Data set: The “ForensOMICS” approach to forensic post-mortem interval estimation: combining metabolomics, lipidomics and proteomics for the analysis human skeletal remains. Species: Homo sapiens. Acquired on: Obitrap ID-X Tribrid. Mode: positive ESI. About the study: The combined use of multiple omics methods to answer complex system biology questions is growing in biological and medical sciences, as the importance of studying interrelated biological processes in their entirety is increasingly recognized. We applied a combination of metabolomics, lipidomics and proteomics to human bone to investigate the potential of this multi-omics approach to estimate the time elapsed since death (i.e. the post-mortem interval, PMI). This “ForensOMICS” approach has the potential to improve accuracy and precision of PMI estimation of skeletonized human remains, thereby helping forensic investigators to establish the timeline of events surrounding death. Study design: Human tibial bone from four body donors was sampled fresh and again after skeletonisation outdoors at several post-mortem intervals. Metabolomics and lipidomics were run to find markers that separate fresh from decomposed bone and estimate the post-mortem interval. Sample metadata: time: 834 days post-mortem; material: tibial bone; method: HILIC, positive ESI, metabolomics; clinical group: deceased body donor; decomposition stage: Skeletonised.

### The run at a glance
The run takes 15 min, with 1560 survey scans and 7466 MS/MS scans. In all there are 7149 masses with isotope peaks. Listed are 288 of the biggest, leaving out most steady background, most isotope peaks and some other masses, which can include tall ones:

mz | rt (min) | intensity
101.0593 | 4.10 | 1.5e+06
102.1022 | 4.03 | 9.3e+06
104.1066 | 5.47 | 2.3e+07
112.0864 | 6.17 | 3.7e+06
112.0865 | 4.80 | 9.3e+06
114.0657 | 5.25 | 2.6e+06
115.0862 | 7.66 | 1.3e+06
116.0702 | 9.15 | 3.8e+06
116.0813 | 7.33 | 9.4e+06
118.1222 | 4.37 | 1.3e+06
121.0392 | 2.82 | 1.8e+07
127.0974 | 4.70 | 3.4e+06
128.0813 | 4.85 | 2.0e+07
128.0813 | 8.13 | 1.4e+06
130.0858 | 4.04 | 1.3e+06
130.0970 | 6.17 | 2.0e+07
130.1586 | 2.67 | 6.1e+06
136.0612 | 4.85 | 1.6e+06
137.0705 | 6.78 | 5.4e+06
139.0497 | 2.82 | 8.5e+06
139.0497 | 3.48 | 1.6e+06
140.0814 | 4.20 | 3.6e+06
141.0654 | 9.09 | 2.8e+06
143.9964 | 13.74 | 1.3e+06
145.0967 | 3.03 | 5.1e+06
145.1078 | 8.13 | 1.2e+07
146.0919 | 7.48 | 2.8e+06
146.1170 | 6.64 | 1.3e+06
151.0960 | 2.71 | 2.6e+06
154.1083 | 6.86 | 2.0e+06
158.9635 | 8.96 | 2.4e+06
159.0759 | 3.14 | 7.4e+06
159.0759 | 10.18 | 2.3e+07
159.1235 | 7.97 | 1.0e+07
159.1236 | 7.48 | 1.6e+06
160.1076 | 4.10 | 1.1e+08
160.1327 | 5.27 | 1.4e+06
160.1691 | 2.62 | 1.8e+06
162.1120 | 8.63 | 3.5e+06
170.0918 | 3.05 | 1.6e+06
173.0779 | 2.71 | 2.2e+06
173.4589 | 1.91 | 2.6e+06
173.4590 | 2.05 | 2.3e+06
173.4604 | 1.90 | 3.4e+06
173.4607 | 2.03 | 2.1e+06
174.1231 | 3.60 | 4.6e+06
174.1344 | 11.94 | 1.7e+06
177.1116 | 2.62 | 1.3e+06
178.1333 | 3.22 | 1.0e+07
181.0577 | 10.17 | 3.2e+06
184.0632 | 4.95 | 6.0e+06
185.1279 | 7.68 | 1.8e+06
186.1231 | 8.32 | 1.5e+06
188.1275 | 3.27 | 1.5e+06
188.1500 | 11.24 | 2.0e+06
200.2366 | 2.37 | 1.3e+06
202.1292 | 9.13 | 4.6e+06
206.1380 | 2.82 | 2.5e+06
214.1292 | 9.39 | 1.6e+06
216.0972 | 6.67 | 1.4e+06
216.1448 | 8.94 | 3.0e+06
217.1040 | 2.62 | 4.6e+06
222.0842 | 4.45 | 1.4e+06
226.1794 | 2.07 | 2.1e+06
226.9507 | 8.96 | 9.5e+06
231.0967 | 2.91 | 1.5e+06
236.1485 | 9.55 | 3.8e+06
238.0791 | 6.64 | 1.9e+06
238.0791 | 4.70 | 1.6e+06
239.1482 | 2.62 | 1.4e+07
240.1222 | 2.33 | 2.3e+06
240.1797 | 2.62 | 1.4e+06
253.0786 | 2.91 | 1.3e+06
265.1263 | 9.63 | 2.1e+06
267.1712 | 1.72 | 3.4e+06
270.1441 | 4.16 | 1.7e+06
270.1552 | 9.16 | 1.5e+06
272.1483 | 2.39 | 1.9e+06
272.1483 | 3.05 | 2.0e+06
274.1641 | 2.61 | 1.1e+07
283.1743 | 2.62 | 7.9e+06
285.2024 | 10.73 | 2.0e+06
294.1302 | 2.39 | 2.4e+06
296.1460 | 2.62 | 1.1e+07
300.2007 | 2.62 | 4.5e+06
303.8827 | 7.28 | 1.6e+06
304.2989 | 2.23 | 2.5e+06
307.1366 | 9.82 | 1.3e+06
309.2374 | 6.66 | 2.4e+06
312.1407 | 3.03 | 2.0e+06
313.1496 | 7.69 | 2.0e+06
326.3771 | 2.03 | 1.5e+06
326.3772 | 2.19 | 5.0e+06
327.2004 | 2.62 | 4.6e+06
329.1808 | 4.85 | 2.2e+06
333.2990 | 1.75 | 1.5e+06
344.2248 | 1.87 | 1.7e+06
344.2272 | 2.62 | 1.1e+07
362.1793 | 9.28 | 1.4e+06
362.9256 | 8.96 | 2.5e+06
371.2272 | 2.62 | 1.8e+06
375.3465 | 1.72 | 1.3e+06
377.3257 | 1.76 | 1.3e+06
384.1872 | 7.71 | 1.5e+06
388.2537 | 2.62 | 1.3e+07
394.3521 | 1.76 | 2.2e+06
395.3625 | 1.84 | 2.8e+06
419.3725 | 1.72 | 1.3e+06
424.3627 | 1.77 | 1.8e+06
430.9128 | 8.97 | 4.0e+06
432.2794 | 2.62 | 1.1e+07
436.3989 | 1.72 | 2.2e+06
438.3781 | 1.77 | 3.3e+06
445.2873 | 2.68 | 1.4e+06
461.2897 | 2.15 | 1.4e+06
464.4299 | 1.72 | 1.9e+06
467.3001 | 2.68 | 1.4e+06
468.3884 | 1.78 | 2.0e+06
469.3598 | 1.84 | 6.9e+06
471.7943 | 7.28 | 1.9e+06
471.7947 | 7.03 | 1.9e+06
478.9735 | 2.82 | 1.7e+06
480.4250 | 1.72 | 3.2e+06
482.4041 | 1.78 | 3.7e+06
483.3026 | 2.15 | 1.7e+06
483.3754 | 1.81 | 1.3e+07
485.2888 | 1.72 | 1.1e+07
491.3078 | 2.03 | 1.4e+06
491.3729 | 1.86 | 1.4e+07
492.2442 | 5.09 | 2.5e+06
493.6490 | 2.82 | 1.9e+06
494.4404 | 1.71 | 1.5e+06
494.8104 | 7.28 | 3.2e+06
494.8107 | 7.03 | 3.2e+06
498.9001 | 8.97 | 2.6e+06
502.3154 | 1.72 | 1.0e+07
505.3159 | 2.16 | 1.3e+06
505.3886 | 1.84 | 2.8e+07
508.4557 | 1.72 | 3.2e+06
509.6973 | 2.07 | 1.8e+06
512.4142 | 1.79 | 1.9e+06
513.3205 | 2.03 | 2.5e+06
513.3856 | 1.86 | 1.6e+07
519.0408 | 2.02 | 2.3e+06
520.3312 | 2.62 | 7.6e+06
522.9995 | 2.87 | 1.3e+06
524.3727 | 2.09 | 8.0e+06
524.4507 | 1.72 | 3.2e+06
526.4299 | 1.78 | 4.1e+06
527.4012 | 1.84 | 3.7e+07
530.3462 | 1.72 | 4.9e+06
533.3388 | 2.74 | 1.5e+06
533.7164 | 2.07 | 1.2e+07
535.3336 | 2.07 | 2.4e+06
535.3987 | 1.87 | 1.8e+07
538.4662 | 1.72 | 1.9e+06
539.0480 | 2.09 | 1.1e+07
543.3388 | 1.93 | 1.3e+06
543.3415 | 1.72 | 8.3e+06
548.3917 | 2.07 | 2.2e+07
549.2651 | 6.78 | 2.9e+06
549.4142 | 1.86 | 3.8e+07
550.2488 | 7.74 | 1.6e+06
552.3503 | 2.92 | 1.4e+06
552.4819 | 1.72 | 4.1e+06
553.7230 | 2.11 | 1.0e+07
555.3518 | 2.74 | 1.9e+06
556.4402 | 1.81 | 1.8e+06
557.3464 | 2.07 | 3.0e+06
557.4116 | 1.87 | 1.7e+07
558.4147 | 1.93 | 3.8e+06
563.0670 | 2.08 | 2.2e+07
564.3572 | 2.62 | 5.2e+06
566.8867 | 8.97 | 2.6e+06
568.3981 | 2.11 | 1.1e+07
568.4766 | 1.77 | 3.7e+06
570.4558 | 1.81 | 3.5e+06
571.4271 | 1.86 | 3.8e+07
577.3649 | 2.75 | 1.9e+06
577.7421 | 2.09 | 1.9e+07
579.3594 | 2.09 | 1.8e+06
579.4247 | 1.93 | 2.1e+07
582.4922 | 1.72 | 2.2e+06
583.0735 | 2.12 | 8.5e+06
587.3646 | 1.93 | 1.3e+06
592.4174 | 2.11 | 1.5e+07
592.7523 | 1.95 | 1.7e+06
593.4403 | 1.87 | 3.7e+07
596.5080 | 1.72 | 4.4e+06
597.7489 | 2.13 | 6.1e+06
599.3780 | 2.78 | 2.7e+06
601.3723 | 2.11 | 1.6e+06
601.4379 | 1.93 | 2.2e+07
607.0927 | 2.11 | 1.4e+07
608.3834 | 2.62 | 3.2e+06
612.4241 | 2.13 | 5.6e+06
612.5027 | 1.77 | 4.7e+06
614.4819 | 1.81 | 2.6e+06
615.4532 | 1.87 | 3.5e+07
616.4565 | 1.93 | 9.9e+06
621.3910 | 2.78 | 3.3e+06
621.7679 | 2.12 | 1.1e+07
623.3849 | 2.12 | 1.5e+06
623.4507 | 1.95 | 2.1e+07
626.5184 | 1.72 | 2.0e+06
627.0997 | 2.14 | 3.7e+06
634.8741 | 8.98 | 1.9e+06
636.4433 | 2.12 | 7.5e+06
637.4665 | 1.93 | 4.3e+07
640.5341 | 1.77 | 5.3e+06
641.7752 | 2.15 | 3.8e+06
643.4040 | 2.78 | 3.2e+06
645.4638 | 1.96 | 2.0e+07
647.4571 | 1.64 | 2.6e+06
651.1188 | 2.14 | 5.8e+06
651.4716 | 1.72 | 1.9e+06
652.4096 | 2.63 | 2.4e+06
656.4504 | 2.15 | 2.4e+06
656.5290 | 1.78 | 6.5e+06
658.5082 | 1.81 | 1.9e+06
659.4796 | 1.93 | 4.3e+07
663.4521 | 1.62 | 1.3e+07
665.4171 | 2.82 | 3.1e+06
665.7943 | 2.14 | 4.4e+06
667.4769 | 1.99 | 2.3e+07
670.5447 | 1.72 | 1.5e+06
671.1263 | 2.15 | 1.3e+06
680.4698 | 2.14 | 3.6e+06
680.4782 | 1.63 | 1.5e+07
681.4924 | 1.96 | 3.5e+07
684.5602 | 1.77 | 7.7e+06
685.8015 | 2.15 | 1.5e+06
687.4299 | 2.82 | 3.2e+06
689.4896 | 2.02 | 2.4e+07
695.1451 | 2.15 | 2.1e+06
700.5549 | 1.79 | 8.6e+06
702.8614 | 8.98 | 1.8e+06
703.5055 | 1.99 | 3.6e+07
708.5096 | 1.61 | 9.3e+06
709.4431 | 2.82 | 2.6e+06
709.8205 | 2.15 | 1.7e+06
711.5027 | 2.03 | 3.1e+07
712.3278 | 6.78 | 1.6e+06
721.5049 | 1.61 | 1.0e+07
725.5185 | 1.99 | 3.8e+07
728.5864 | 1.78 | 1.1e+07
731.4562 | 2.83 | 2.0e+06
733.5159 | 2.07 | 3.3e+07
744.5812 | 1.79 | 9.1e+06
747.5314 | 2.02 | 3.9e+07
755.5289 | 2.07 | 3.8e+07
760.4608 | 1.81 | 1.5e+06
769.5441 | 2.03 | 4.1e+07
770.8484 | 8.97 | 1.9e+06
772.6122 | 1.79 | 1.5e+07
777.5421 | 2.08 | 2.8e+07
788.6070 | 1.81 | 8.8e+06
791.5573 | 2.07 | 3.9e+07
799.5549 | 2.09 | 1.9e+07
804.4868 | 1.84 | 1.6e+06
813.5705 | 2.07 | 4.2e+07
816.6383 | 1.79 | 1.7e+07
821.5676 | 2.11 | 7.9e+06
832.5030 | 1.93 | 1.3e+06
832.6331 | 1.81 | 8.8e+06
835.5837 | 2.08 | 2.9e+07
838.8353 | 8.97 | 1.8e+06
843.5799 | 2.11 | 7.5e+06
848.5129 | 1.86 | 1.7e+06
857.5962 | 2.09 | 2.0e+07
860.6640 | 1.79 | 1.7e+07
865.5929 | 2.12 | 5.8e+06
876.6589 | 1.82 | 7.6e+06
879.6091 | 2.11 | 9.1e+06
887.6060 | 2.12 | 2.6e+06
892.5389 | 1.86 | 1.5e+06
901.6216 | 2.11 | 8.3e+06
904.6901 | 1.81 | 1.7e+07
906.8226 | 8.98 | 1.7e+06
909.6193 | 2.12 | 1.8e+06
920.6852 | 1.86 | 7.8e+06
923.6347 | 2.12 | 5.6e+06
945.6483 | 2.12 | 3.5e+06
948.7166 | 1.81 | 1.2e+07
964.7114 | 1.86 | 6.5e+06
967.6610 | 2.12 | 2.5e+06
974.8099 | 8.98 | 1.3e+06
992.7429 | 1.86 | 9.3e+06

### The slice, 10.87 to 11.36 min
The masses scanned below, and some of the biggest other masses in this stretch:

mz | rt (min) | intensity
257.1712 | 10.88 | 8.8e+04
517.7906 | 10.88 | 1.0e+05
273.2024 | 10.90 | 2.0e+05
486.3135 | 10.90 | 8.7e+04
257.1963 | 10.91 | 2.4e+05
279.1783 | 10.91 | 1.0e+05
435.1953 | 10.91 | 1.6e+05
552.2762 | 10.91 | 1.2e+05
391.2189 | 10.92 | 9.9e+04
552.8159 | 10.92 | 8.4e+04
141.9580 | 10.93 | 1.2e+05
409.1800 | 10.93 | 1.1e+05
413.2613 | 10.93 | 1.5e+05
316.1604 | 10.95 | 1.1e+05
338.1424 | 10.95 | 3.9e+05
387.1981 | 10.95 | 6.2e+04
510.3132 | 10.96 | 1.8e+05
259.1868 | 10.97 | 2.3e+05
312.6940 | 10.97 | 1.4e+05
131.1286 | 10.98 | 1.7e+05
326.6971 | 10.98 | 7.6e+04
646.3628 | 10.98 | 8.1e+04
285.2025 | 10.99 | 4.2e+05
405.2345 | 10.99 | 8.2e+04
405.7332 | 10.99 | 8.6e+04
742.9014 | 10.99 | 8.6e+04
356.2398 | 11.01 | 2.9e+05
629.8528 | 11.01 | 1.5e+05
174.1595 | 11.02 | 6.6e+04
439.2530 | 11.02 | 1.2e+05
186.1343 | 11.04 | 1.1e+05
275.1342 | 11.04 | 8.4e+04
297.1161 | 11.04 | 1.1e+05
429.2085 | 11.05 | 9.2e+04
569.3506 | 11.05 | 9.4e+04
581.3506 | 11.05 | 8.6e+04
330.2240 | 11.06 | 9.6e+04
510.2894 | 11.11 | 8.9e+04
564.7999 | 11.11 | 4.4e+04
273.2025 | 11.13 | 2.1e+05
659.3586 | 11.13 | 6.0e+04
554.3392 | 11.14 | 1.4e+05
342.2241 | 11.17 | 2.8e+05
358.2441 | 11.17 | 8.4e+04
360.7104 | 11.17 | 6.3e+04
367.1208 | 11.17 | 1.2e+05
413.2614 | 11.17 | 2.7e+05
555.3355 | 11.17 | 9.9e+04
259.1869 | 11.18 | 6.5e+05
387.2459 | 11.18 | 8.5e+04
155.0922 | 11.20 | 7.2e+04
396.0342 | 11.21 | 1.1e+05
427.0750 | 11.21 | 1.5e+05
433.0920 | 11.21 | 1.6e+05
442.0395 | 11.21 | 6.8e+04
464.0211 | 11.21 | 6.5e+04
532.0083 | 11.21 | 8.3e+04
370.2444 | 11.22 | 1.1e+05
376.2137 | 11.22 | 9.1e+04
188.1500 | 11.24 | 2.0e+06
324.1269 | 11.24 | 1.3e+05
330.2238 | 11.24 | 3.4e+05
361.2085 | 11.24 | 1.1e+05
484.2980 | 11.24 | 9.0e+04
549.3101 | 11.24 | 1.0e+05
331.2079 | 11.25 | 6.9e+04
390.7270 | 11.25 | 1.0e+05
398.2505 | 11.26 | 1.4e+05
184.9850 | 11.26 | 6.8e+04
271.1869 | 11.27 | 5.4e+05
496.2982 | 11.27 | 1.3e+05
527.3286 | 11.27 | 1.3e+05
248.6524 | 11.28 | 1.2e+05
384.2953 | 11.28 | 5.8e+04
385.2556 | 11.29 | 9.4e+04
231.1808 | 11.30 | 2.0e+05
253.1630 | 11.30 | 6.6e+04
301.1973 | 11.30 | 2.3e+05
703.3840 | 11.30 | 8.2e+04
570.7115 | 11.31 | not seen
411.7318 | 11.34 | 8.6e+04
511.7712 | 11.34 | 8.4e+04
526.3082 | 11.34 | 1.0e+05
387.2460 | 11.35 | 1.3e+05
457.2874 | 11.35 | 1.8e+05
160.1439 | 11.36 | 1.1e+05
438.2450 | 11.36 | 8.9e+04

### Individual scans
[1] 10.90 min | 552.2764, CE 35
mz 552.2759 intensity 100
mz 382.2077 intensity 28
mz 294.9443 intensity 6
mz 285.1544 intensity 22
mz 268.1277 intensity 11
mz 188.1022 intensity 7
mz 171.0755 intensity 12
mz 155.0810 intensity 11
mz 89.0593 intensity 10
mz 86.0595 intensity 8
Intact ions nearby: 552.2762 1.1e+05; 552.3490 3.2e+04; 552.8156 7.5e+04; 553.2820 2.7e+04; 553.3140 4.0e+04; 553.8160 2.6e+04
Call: Unassigned.

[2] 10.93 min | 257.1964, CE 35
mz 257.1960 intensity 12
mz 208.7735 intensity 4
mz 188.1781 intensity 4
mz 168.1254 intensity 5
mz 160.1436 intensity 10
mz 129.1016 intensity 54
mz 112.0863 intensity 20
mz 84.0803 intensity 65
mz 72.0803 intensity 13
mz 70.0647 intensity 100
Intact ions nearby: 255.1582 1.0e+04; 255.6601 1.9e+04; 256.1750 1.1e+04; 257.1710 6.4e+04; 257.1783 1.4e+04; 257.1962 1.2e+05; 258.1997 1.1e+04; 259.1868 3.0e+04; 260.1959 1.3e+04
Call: Ion formula C12H25N4O2+; adduct and structure open. Class: Carboxylic acids and derivatives.
Peak assignments:
  70.0647 C4H8N+
  72.0803 C4H10N+
  84.0803 C5H10N+
  112.0863 C5H10N3+
  129.1016 C6H13N2O+
  160.1436 C7H18N3O+ (C5H7NO lost)
  257.1960 C12H25N4O2+ precursor

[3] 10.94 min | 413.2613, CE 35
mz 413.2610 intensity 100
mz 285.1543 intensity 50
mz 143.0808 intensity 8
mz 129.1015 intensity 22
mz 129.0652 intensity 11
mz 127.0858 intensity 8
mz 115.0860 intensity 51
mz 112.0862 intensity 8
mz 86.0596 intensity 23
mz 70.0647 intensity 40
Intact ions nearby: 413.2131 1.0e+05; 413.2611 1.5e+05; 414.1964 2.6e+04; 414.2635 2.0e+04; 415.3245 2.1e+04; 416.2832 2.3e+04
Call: No annotation.

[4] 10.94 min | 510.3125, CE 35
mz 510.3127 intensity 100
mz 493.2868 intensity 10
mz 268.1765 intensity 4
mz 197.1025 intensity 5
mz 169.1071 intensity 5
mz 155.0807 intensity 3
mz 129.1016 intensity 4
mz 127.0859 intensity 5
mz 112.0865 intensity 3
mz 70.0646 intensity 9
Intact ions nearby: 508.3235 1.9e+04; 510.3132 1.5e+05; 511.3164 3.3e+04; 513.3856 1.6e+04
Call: Unassigned.

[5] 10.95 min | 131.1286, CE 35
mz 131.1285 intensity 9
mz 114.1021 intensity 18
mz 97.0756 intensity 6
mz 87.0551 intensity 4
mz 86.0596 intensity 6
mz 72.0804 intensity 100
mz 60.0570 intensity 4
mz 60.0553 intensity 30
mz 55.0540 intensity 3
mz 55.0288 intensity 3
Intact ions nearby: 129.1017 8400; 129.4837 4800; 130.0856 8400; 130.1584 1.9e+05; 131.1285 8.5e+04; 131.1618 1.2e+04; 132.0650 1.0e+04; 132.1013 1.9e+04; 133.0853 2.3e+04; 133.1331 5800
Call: Agmatine, N=C(N)NCCCCN; C5H14N4, [M+H]+. No standard was run.
Structure candidates for C5H14N4 [M+H]+, most likely first:
  Agmatine, N=C(N)NCCCCN 0.94
  none of these 0.06
Peak assignments:
  72.0804 C4H10N+ (*CCCCN)
  114.1021 C5H12N3+ (NH3 lost)
  131.1285 C5H15N4+ precursor

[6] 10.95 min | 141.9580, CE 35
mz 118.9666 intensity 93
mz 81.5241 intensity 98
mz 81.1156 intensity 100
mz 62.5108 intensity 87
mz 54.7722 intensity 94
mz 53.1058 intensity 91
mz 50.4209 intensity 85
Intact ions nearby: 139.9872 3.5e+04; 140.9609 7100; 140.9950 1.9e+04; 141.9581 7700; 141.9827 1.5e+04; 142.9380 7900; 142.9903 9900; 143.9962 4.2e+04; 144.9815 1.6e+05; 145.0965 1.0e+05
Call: Likely inorganic or metal-containing ion. A better scan would help confirm this. The spectrum may be mixed.

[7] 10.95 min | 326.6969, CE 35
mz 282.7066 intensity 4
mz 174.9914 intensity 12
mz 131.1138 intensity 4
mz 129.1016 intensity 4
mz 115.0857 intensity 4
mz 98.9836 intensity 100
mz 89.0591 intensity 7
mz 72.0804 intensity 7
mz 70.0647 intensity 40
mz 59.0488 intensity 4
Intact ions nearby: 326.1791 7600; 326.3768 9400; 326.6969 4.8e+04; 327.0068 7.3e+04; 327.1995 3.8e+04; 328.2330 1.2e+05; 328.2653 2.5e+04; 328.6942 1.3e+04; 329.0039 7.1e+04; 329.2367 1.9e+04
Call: No annotation. The spectrum may be mixed.

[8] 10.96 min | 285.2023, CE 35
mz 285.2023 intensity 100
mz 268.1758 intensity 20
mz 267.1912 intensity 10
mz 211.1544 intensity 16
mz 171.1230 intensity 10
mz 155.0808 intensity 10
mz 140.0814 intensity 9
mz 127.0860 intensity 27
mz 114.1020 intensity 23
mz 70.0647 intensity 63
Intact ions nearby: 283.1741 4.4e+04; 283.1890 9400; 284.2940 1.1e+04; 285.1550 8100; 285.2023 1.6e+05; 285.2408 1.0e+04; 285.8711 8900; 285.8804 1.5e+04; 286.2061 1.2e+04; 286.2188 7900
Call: Likely formula C12H24N6O2 ([M+H]+, ion C12H25N6O2+). Class: Carboxylic acids and derivatives.
Structure candidates for C12H24N6O2 [M+H]+, most likely first:
  N=C(N)NCCCCNC(=O)C1CCCN1C(=O)CN (in silico) 0.22
  none of these 0.78
Peak assignments:
  70.0647 C4H8N+
  114.1020 C5H12N3+
  127.0860 C6H11N2O+
  140.0814 C6H10N3O+
  155.0808 C7H11N2O2+
  171.1230 C7H15N4O+
  211.1544 C10H19N4O+ (C2H6N2O lost)
  267.1912 C12H23N6O+ (H2O lost)
  268.1758 C12H22N5O2+ (NH3 lost)
  285.2023 C12H25N6O2+ precursor

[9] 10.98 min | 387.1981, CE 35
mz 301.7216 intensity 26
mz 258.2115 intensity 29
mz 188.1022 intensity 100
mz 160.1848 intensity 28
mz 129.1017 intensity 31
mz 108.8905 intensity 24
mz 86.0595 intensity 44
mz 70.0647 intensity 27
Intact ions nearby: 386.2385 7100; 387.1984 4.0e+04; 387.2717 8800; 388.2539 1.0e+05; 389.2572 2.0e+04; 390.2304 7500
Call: Not annotated.

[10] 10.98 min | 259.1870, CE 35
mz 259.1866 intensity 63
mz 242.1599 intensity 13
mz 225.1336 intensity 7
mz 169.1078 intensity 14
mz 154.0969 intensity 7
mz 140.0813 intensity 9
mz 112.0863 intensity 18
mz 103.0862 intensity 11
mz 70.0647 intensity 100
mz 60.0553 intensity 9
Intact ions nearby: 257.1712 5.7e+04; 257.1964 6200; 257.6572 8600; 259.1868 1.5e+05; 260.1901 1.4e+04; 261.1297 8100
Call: Likely formula C10H22N6O2 ([M+H]+, ion C10H23N6O2+).
Structure candidates for C10H22N6O2 [M+H]+, most likely first:
  CCNC(=O)CNC(=O)C(N)CCCN=C(N)N (in silico) 0.10
  none of these 0.90
Peak assignments:
  70.0647 C4H8N+
  103.0862 C4H11N2O+
  112.0863 C5H10N3+
  140.0813 C6H10N3O+
  154.0969 C7H12N3O+
  169.1078 C7H13N4O+ (C3H10N2O lost)
  242.1599 C10H20N5O2+ (NH3 lost)
  259.1866 C10H23N6O2+ precursor

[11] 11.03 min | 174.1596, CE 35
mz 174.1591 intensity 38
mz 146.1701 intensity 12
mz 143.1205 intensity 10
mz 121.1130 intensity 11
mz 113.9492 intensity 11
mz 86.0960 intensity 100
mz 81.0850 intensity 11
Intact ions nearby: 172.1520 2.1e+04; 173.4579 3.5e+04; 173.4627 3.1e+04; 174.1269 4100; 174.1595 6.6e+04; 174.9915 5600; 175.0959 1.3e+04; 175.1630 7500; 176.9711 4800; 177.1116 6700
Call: Best ion formula, uncertain: C8H20N3O+.
Peak assignments:
  86.0960 C5H12N+ (C3H8N2O lost)
  174.1591 C8H20N3O+ precursor

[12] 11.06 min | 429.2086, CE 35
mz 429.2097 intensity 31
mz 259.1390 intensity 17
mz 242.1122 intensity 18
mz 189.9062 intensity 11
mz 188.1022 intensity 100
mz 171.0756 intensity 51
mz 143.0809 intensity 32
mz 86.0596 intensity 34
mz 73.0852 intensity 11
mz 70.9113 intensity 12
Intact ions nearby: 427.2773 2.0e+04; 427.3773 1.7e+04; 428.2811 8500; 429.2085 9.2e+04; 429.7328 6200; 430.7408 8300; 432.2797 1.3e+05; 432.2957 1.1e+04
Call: Unknown.

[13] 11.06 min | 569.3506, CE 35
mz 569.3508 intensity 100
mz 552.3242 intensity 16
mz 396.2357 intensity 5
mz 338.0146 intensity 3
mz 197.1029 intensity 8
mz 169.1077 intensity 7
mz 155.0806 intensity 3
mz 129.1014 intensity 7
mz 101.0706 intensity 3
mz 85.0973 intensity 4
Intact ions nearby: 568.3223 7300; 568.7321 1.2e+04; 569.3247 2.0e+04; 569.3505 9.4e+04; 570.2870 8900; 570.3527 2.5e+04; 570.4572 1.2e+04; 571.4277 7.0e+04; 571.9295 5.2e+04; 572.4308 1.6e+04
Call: Losses from the precursor: NH3 to 552.3242.

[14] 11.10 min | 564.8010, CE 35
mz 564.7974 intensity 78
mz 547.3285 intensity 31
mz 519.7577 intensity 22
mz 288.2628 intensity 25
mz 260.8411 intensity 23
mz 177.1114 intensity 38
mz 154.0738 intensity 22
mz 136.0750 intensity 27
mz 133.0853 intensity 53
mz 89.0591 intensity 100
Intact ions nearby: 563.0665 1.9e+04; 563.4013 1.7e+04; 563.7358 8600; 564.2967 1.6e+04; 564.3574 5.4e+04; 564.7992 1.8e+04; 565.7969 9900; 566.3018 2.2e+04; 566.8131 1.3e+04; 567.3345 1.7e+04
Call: No confident match or formula. The spectrum may be mixed.

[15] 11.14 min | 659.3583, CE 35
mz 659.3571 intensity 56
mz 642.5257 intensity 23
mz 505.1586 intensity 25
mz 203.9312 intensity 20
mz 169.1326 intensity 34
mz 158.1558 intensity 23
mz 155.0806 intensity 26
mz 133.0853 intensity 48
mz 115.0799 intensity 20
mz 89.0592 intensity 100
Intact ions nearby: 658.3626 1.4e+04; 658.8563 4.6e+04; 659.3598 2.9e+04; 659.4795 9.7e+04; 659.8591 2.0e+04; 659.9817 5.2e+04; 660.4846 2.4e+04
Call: Unknown. The spectrum may be mixed.

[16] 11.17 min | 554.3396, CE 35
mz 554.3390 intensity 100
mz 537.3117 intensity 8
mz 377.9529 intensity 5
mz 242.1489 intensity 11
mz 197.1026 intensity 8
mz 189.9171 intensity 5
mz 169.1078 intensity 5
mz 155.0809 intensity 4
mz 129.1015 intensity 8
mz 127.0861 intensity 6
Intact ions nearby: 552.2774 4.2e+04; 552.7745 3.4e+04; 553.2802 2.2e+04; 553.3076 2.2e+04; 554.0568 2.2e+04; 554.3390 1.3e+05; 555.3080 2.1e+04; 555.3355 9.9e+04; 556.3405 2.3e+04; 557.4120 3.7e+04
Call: Level 4: C24H44N9O6+.
Peak assignments:
  127.0861 C6H11N2O+
  129.1015 C6H13N2O+
  155.0809 C7H11N2O2+
  169.1078 C7H13N4O+
  197.1026 C8H13N4O2+
  242.1489 C11H20N3O3+
  537.3117 C24H41N8O6+ (NH3 lost)
  554.3390 C24H44N9O6+ precursor

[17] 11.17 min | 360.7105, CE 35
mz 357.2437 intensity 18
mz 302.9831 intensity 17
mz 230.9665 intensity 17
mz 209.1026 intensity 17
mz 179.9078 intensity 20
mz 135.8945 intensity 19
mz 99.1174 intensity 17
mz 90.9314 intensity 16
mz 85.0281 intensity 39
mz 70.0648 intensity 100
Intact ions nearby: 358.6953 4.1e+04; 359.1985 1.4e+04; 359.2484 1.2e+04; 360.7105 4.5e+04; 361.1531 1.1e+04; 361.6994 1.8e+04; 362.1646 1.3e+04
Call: Unassigned.

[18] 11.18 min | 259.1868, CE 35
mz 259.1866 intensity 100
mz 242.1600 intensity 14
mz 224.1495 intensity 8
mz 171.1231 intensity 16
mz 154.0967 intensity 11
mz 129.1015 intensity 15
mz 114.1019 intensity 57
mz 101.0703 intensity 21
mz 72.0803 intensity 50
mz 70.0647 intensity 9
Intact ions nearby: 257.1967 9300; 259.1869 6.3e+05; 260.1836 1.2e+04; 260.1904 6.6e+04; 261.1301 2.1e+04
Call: Likely formula C10H22N6O2 ([M+H]+, ion C10H23N6O2+).
Structure candidates for C10H22N6O2 [M+H]+, most likely first:
  CC(N)C(=O)NCC(=O)NCCCCN=C(N)N (in silico) 0.19
  none of these 0.81
Peak assignments:
  70.0647 C4H8N+
  72.0803 C4H10N+
  101.0703 C4H9N2O+
  114.1019 C5H12N3+
  129.1015 C6H13N2O+
  154.0967 C7H12N3O+
  171.1231 C7H15N4O+ (C3H8N2O lost)
  224.1495 C10H18N5O+ (H2O + NH3 lost)
  242.1600 C10H20N5O2+ (NH3 lost)
  259.1866 C10H23N6O2+ precursor

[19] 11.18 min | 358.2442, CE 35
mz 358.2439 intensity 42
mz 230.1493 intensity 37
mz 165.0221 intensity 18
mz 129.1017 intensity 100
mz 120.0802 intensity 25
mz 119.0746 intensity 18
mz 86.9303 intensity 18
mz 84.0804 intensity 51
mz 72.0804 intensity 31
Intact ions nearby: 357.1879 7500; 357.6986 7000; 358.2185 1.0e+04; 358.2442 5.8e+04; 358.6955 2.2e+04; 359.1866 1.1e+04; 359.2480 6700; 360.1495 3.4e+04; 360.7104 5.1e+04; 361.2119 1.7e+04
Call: No annotation.

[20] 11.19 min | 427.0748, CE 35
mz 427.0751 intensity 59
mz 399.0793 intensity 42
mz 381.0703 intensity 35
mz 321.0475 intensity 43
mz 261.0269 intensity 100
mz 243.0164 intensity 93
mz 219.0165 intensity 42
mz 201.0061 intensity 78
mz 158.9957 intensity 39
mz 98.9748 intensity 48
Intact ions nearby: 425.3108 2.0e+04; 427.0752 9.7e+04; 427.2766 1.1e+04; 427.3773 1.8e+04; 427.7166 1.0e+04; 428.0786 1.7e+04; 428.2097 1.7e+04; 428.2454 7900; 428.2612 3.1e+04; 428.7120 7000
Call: Likely metal adduct ion.

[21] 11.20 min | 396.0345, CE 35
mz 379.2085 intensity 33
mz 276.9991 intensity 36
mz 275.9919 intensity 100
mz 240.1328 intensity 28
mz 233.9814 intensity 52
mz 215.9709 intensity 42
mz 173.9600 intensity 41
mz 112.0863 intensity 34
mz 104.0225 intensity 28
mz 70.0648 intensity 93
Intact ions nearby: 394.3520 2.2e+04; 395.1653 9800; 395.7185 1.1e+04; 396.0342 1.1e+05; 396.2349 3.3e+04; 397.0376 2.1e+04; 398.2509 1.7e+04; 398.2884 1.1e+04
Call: Likely inorganic or metal-containing ion. A better scan would help confirm this.

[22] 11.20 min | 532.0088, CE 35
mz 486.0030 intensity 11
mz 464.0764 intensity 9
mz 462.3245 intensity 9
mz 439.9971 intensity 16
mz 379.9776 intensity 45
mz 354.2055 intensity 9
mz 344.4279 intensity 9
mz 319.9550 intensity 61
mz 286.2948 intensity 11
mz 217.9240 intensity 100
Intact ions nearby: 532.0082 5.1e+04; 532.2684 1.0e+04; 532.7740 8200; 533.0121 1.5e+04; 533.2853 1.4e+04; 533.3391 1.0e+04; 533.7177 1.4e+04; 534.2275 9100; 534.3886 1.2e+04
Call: Likely inorganic or metal-containing ion.

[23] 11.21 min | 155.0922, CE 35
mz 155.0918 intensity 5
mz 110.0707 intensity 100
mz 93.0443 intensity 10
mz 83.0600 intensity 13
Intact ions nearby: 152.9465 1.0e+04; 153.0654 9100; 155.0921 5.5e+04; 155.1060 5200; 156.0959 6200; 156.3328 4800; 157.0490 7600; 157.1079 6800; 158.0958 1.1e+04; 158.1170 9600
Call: Likely formula C6H10N4O ([M+H]+, ion C6H11N4O+).
Structure candidates for C6H10N4O [M+H]+, most likely first:
  2-amino-3-(1H-imidazol-5-yl)propanimidic acid, N=C(O)C(N)Cc1cnc[nH]1 0.45
  none of these 0.55
Peak assignments:
  83.0600 C4H7N2+ (C2H4N2O lost)
  93.0443 C5H5N2+ (CH6N2O lost)
  110.0707 C5H8N3+ (CH3NO lost)
  155.0918 C6H11N4O+ precursor

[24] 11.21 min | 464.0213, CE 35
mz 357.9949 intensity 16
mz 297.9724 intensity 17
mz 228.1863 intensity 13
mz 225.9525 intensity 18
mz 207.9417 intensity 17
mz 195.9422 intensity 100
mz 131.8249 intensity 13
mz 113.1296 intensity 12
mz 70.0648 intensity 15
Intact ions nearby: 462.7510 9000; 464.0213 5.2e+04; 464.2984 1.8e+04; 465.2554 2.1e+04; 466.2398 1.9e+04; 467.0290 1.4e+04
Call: Likely inorganic or metal-containing ion.

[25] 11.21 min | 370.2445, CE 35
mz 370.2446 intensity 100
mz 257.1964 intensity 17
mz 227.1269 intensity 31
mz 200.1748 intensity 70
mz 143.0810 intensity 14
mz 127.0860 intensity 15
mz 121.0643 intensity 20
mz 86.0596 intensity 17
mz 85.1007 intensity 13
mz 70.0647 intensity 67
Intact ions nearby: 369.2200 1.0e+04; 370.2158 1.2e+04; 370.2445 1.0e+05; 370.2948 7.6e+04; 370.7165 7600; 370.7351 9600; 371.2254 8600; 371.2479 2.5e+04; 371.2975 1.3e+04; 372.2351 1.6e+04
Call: Unknown. The spectrum may be mixed.

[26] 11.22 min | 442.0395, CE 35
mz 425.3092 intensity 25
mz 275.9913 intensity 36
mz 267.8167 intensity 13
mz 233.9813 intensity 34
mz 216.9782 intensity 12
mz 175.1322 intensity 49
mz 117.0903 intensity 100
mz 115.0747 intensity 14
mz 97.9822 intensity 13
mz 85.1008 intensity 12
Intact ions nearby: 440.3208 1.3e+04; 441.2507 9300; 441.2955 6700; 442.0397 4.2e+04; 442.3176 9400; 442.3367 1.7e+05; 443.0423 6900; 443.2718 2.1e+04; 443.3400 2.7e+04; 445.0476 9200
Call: Unassigned. The spectrum may be mixed.

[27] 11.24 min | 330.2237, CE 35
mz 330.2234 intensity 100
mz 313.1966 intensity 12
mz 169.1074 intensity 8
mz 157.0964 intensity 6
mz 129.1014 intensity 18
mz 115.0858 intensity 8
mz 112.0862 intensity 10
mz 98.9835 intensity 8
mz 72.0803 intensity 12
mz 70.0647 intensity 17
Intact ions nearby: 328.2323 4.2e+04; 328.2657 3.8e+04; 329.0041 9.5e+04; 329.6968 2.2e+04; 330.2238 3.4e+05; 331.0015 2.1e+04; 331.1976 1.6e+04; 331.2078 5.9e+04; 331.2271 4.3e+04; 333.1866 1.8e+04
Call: Losses from the precursor: NH3 to 313.1966.

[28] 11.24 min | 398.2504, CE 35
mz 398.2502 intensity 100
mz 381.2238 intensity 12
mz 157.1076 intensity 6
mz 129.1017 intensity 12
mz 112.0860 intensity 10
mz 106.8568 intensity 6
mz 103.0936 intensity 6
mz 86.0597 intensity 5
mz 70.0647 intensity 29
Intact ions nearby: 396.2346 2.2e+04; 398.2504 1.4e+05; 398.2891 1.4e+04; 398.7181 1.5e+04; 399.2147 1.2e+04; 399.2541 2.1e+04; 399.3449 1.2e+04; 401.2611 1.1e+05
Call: Losses from the precursor: NH3 to 381.2238.

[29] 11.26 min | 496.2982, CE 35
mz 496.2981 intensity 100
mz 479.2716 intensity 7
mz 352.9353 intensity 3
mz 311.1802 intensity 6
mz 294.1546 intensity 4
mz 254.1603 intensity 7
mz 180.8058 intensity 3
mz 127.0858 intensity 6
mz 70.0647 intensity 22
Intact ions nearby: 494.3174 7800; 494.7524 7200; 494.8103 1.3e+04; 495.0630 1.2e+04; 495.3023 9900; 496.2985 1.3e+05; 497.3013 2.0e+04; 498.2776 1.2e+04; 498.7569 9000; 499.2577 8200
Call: [M+H]+ of C21H37N9O5; probably CC(NC(=O)C1CCCN1C(=O)C(CCCN=C(N)N)NC(=O)C1CCCN1C(=O)CN)C(N)=O or a near isomer.
Peak assignments:
  70.0647 C4H8N+
  127.0858 C6H11N2O+
  254.1603 C11H20N5O2+
  294.1546 C13H20N5O3+
  311.1802 C13H23N6O3+
  479.2716 C21H35N8O5+ (NH3 lost)
  496.2981 C21H38N9O5+ precursor

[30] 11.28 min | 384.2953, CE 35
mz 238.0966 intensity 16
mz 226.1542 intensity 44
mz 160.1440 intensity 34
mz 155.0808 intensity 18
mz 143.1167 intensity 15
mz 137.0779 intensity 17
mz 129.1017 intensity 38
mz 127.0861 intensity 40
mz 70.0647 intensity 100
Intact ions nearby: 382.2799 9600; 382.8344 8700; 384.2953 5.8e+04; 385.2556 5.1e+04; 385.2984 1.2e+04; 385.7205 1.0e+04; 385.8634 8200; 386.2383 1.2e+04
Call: No annotation.

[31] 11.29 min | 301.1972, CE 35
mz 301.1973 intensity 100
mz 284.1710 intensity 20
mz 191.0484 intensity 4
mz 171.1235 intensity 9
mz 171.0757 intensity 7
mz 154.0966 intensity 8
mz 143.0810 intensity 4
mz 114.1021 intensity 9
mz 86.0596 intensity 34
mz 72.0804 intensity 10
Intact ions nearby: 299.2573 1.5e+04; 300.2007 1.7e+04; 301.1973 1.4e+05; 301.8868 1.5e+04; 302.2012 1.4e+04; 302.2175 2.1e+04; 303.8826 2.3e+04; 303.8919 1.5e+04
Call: Likely formula C12H24N6O3 ([M+H]+, ion C12H25N6O3+).
Structure candidates for C12H24N6O3 [M+H]+, most likely first:
  N=C(N)NCCCCNC(=O)CNC(=O)C1CC(O)CN1 (in silico) 0.19
  none of these 0.81
Peak assignments:
  72.0804 C4H10N+
  86.0596 C4H8NO+
  114.1021 C5H12N3+
  143.0810 C6H11N2O2+
  154.0966 C7H12N3O+
  171.0757 C7H11N2O3+
  171.1235 C7H15N4O+
  284.1710 C12H22N5O3+ (NH3 lost)
  301.1973 C12H25N6O3+ precursor

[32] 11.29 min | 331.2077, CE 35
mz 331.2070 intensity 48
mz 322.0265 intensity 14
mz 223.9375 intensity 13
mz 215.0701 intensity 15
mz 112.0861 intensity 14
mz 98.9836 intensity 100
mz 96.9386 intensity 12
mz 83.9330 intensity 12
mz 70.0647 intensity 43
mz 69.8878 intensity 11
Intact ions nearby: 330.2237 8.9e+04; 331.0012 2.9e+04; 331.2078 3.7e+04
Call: Not annotated.

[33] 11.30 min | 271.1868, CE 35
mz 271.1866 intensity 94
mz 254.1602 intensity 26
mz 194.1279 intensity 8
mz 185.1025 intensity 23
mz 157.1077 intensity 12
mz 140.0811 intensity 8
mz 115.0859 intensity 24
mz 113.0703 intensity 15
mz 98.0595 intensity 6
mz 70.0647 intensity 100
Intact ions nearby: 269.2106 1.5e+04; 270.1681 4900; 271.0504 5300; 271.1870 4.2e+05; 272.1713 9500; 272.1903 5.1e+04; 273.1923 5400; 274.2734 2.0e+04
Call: Likely formula C11H22N6O2 ([M+H]+, ion C11H23N6O2+).
Structure candidates for C11H22N6O2 [M+H]+, most likely first:
  NC(N)=NCCCC(N)C(=O)NC(=O)C1CCCN1 (in silico) 0.06
  N=C(N)NCCCC(NC(=O)C1CCCN1)C(N)=O (in silico) 0.05
  none of these 0.89
Peak assignments:
  70.0647 C4H8N+
  98.0595 C5H8NO+
  113.0703 C5H9N2O+
  115.0859 C5H11N2O+
  140.0811 C6H10N3O+
  157.1077 C6H13N4O+
  185.1025 C7H13N4O2+ (C4H10N2 lost)
  194.1279 C10H16N3O+ (CH7N3O lost)
  254.1602 C11H20N5O2+ (NH3 lost)
  271.1866 C11H23N6O2+ precursor

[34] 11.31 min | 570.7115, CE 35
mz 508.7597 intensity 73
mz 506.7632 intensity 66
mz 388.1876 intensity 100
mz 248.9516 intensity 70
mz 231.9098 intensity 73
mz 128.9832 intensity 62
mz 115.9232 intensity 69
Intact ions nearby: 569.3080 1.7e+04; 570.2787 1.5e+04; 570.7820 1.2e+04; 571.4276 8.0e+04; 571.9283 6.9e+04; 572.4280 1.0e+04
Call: Likely inorganic or metal-containing ion.

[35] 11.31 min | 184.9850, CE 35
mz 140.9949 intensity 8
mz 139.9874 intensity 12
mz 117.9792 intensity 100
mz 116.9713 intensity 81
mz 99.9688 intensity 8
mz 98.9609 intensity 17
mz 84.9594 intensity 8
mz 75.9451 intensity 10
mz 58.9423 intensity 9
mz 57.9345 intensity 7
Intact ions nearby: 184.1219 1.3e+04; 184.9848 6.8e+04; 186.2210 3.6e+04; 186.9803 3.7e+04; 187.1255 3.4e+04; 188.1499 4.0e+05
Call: Likely inorganic or metal-containing ion.

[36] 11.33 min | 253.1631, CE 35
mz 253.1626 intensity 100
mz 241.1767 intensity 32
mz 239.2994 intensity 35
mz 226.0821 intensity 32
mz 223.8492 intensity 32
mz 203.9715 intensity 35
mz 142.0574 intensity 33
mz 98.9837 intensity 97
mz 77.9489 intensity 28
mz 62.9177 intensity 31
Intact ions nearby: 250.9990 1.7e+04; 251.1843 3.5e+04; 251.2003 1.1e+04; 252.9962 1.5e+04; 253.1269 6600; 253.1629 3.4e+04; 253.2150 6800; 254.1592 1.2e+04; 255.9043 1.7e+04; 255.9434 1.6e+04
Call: Ion formula C10H22N4NaO2+; adduct and structure open. Another ion of the same compound would help confirm this.

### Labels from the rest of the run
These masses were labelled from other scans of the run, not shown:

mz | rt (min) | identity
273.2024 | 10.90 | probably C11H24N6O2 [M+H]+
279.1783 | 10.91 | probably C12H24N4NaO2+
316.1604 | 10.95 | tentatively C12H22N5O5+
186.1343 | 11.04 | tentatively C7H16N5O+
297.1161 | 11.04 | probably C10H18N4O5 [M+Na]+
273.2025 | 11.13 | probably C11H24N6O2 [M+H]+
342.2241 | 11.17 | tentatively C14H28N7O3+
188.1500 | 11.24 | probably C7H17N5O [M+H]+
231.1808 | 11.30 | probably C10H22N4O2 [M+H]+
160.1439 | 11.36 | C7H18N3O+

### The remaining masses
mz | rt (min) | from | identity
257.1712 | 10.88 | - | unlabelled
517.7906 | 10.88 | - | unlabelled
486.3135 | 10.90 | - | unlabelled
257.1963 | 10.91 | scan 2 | C12H25N4O2+
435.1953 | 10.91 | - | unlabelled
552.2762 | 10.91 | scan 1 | unlabelled
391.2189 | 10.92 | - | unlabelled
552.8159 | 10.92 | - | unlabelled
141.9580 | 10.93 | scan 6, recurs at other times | probably an inorganic or metal-containing ion (perhaps background, or a peak's tail)
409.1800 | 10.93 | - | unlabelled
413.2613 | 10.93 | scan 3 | unlabelled
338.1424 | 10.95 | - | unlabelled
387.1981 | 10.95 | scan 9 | unlabelled
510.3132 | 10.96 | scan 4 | unlabelled
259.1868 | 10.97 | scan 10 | probably C10H22N6O2 [M+H]+
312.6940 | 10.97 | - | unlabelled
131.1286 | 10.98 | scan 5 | Agmatine, C5H14N4 [M+H]+
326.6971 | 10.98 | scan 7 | unlabelled
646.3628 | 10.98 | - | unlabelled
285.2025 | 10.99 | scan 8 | probably C12H24N6O2 [M+H]+
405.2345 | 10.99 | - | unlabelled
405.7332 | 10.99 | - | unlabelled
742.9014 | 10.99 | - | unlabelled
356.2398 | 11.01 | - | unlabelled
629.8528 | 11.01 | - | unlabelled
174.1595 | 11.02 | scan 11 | tentatively C8H20N3O+
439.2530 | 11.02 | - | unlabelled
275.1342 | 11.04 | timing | probably [M+H]+ of the molecule that gives 297.1161 (C10H18N4O5)
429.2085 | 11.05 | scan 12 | unlabelled
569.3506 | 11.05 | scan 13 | unlabelled
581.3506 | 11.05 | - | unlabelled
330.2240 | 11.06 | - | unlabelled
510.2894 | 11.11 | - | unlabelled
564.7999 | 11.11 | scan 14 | unlabelled
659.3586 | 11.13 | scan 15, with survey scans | probably an isotope peak of 658.8563
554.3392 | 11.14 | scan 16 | C24H44N9O6+
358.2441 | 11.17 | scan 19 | unlabelled
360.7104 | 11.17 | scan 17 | unlabelled
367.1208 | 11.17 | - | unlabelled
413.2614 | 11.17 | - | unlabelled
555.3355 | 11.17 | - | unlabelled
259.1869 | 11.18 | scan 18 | probably C10H22N6O2 [M+H]+
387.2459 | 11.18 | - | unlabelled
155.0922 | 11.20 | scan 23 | probably C6H10N4O [M+H]+
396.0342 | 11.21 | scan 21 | probably an inorganic or metal-containing ion
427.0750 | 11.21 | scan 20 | probably a metal adduct ion
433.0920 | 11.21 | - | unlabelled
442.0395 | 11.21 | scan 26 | unlabelled
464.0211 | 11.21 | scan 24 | probably an inorganic or metal-containing ion
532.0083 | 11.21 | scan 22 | probably an inorganic or metal-containing ion
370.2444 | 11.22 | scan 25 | unlabelled
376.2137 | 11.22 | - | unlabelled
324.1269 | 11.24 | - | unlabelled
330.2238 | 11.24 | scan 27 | unlabelled
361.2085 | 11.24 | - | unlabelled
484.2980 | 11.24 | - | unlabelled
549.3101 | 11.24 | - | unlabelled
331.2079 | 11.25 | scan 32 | unlabelled
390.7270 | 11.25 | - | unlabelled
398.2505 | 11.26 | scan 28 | unlabelled
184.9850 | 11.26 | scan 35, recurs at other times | probably an inorganic or metal-containing ion (perhaps background, or a peak's tail)
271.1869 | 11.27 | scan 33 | probably C11H22N6O2 [M+H]+
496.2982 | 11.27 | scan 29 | likely CC(NC(=O)C1CCCN1C(=O)C(CCCN=C(N)N)NC(=O)C1CCCN1C(=O)CN)C(N)=O or an isomer, C21H37N9O5 [M+H]+
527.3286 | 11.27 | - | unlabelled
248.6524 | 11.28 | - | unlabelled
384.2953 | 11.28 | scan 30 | unlabelled
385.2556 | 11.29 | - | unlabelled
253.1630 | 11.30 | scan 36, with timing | probably [M+Na]+ of the molecule that gives 231.1808 (C10H22N4O2)
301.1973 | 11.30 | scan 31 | probably C12H24N6O3 [M+H]+
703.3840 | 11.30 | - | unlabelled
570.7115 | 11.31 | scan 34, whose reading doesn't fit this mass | unlabelled
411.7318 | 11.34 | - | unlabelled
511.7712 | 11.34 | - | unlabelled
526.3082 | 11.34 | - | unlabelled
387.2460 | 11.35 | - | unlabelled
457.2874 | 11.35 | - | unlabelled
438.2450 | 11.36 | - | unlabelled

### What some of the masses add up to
- At 11.04 min, 2 masses probably come from one molecule, C10H18N4O5: 297.1161 [M+Na]+ and 275.1342 [M+H]+.
- At 11.30 min, 2 masses probably come from one molecule, C10H22N4O2: 231.1808 [M+H]+ and 253.1630 [M+Na]+.